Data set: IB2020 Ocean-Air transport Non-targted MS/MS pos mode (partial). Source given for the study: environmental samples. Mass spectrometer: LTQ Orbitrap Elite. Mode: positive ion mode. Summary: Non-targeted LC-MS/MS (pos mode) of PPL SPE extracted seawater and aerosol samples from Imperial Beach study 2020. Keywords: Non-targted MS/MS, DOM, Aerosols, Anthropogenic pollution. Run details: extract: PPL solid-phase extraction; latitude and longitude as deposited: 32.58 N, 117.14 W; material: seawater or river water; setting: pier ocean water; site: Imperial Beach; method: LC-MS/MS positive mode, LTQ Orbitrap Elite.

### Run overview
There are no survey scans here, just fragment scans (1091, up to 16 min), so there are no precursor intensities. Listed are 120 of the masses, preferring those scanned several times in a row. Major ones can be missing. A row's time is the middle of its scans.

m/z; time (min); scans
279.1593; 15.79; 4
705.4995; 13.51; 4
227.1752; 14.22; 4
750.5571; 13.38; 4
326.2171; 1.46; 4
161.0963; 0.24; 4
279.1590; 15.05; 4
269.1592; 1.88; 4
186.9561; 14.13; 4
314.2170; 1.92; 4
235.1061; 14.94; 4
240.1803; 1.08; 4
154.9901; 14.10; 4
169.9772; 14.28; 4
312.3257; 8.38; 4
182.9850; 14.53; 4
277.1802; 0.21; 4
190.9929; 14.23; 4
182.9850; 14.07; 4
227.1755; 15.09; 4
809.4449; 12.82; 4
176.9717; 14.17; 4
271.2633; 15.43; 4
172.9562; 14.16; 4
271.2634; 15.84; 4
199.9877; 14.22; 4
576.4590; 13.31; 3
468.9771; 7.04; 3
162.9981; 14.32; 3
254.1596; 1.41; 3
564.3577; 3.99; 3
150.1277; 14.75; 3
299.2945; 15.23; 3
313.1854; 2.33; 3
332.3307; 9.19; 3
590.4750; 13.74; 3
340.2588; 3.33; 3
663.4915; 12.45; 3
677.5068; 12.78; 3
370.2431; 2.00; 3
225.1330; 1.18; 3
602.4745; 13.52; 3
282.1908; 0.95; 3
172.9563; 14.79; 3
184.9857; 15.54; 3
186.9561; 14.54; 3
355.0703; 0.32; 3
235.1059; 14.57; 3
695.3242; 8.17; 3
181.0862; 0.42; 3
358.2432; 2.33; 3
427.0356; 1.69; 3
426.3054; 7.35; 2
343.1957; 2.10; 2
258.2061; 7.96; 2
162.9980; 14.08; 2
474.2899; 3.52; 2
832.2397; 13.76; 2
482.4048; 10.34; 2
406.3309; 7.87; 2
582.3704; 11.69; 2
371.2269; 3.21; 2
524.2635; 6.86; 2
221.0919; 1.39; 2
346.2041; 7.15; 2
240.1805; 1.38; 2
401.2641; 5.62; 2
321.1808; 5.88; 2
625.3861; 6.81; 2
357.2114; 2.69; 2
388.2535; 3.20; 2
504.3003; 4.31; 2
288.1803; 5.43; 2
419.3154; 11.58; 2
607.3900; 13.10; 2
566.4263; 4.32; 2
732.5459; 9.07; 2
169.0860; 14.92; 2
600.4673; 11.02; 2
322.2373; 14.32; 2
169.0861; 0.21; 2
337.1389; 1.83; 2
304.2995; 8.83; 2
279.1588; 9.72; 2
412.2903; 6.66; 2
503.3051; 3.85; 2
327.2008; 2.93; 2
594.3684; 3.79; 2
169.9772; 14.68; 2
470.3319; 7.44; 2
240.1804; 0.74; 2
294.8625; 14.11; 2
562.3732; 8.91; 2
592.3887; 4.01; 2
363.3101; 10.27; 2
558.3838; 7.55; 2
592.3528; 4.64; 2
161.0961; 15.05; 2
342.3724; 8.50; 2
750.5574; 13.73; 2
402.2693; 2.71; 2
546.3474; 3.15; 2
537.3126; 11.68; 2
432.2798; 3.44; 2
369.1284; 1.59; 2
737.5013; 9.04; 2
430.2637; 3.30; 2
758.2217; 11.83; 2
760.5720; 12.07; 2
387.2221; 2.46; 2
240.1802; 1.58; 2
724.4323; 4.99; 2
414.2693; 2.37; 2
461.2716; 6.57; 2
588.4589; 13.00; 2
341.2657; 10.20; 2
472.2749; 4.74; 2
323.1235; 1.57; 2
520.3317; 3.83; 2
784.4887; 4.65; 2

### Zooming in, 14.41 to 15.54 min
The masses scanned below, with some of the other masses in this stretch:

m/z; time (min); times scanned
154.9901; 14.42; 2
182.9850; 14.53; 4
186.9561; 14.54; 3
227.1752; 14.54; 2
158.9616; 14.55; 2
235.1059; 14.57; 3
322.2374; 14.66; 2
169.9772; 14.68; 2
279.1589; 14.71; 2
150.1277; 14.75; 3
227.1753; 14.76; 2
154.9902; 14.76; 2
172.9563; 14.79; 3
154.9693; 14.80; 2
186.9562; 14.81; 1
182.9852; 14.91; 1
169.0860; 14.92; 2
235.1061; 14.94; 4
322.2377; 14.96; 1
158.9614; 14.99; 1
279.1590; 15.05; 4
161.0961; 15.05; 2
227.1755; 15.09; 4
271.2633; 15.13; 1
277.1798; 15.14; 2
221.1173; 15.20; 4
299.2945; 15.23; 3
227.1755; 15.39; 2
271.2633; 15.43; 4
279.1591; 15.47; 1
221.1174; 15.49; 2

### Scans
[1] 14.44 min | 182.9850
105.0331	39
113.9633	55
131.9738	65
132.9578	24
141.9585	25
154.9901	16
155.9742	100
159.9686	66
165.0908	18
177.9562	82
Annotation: Reads as inorganic or metal-containing ion.

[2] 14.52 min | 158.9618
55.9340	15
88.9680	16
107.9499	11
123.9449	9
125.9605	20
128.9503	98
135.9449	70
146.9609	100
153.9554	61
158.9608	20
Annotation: Reads as salt cluster ion.

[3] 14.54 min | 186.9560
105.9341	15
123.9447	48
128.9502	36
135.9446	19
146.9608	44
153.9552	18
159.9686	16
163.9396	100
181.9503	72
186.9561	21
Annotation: Reads as inorganic or metal-containing ion.

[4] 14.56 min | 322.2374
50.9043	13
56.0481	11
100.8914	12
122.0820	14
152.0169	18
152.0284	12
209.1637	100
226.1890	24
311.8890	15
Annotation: Tentative composition C19H32NO3+. A better scan would help confirm this.

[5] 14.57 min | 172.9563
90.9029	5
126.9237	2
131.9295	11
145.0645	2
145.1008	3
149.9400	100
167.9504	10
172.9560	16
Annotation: Reads as inorganic or metal-containing ion.

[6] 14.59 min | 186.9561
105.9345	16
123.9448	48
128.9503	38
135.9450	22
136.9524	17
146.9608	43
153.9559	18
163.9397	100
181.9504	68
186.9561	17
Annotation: Reads as inorganic or metal-containing ion.

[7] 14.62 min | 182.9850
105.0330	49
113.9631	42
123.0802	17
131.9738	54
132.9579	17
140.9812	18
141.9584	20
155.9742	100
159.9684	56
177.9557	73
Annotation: Reads as inorganic or metal-containing ion.

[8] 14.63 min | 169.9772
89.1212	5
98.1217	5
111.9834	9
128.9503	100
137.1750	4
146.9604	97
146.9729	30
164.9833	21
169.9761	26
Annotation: Reads as inorganic or metal-containing ion.

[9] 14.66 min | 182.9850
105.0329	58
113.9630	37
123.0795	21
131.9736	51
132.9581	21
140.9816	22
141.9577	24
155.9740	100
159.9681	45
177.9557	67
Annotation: Reads as inorganic or metal-containing ion.

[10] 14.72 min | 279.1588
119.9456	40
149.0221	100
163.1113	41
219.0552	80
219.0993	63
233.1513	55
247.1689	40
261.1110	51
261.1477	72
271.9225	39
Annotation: Ion formula C16H23O4+; adduct and structure open.

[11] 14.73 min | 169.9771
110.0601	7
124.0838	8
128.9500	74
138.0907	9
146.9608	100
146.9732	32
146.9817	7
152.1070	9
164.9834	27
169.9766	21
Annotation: Reads as inorganic or metal-containing ion.

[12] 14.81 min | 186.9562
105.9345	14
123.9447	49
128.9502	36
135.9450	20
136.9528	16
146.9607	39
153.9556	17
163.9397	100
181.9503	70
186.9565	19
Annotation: Reads as inorganic or metal-containing ion.

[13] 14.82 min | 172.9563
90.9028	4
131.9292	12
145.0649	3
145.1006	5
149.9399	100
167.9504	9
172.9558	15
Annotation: Reads as inorganic or metal-containing ion.

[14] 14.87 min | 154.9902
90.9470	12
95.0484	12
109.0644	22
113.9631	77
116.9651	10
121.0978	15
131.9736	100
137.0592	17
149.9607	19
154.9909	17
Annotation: Reads as inorganic or metal-containing ion.

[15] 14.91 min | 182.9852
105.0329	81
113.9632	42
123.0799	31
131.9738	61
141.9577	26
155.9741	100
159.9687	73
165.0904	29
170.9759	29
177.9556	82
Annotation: Reads as inorganic or metal-containing ion.

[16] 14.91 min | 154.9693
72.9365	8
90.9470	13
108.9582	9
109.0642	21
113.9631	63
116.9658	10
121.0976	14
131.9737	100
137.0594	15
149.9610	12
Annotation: Reads as inorganic or metal-containing ion.

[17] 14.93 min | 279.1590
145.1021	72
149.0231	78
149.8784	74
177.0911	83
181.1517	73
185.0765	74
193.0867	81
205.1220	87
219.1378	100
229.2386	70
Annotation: Likely formula C16H22O4 ([M+H]+, ion C16H23O4+).

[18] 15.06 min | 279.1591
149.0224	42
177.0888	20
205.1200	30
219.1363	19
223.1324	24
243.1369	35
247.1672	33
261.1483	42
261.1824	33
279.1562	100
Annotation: Ion formula C16H23O4+; adduct and structure open.

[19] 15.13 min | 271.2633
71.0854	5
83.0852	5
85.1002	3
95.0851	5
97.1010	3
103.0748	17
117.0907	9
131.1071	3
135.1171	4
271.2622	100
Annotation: Likely formula C17H34O2 ([M+H]+, ion C17H35O2+).
Fragment ions: 271.2622 C17H35O2+ precursor; 135.1171 C10H15+; 131.1071 C7H15O2+ (loss of C10H20); 117.0907 C6H13O2+ (loss of C11H22); 103.0748 C5H11O2+ (loss of C12H24); 97.1010 C7H13+ (loss of C10H22O2); 95.0851 C7H11+; 85.1002 C6H13+ (loss of C11H22O2); 83.0852 C6H11+ (loss of C11H24O2); 71.0854 C5H11+
Possible structures for C17H34O2 [M+H]+ (probability): Methyl hexadecanoate, CCCCCCCCCCCCCCCC(=O)OC, p=37%; Ethyl pentadecanoate, CCCCCCCCCCCCCCC(=O)OCC, p=4%; other, p=59%

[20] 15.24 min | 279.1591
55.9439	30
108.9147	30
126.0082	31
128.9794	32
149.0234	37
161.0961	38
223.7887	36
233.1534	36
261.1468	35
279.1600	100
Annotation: Likely formula C16H22O4 ([M+H]+, ion C16H23O4+).

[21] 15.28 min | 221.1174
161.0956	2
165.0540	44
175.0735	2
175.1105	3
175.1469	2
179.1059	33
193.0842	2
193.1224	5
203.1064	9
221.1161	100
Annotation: Likely formula C13H16O3 ([M+H]+, ion C13H17O3+).
Fragment ions: 221.1161 C13H17O3+ precursor; 203.1064 C13H15O2+ (loss of H2O); 193.1224 C12H17O2+ (loss of CO); 193.0842 C11H13O3+ (loss of C2H4); 179.1059 C11H15O2+ (loss of C2H2O); 175.1105 C12H15O+ (loss of CH2O2); 165.0540 C9H9O3+ (loss of C4H8); 161.0956 C11H13O+ (loss of C2H4O2)

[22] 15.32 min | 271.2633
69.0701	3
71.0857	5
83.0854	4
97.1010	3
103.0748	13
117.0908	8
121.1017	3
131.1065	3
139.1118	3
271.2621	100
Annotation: Likely formula C17H34O2 ([M+H]+, ion C17H35O2+).
Fragment ions: 271.2621 C17H35O2+ precursor; 139.1118 C9H15O+; 131.1065 C7H15O2+ (loss of C10H20); 117.0908 C6H13O2+ (loss of C11H22); 103.0748 C5H11O2+ (loss of C12H24); 97.1010 C7H13+ (loss of C10H22O2); 83.0854 C6H11+ (loss of C11H24O2); 71.0857 C5H11+; 69.0701 C5H9+

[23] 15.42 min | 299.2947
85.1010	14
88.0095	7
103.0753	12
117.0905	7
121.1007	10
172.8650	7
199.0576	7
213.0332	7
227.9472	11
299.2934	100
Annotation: Ion formula C19H39O2+; adduct and structure open. A better scan would help confirm this.

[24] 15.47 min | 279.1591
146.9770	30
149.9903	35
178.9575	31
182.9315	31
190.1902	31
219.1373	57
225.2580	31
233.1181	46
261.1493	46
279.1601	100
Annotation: Ion formula C16H23O4+; adduct and structure open. A better scan would help confirm this.

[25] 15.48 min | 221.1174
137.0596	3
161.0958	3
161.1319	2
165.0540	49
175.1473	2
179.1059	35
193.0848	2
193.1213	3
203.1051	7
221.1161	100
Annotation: Likely formula C13H16O3 ([M+H]+, ion C13H17O3+).
Fragment ions: 221.1161 C13H17O3+ precursor; 203.1051 C13H15O2+ (loss of H2O); 193.1213 C12H17O2+ (loss of CO); 193.0848 C11H13O3+ (loss of C2H4); 179.1059 C11H15O2+ (loss of C2H2O); 165.0540 C9H9O3+ (loss of C4H8); 161.0958 C11H13O+ (loss of C2H4O2); 137.0596 C8H9O2+ (loss of C5H8O)

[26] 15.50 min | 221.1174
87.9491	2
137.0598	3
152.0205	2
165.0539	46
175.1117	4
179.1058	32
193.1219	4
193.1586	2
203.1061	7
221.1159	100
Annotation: Likely formula C13H16O3 ([M+H]+, ion C13H17O3+).
Fragment ions: 221.1159 C13H17O3+ precursor; 203.1061 C13H15O2+ (loss of H2O); 193.1219 C12H17O2+ (loss of CO); 179.1058 C11H15O2+ (loss of C2H2O); 175.1117 C12H15O+ (loss of CH2O2); 165.0539 C9H9O3+ (loss of C4H8); 137.0598 C8H9O2+ (loss of C5H8O)

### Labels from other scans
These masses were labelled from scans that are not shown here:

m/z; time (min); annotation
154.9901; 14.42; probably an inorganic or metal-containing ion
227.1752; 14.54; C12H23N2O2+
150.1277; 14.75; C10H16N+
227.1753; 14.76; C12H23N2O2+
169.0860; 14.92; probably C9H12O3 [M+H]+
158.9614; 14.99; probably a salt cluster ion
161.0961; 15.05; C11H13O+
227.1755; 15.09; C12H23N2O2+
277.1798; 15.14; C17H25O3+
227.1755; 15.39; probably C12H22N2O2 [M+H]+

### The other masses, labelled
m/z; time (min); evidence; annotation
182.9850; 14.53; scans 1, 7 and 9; probably an inorganic or metal-containing ion
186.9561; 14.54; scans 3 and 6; probably an inorganic or metal-containing ion
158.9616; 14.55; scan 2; probably a salt cluster ion
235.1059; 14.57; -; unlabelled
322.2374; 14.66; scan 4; tentatively C19H32NO3+
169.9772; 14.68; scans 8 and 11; probably an inorganic or metal-containing ion
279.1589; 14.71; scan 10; probably C16H23O4+
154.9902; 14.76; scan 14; probably an inorganic or metal-containing ion
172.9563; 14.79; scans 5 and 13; probably an inorganic or metal-containing ion
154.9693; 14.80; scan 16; probably an inorganic or metal-containing ion
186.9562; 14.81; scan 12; probably an inorganic or metal-containing ion
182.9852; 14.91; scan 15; probably an inorganic or metal-containing ion
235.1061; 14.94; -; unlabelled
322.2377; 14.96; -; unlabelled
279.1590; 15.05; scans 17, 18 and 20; probably C16H22O4 [M+H]+
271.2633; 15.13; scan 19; probably C17H34O2 [M+H]+
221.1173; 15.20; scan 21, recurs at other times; probably C13H16O3 [M+H]+ (perhaps background, or a peak's tail)
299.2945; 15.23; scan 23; probably C19H39O2+
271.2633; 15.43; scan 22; probably C17H34O2 [M+H]+
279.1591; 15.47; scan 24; probably C16H23O4+
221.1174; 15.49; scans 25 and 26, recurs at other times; probably C13H16O3 [M+H]+ (perhaps background, or a peak's tail)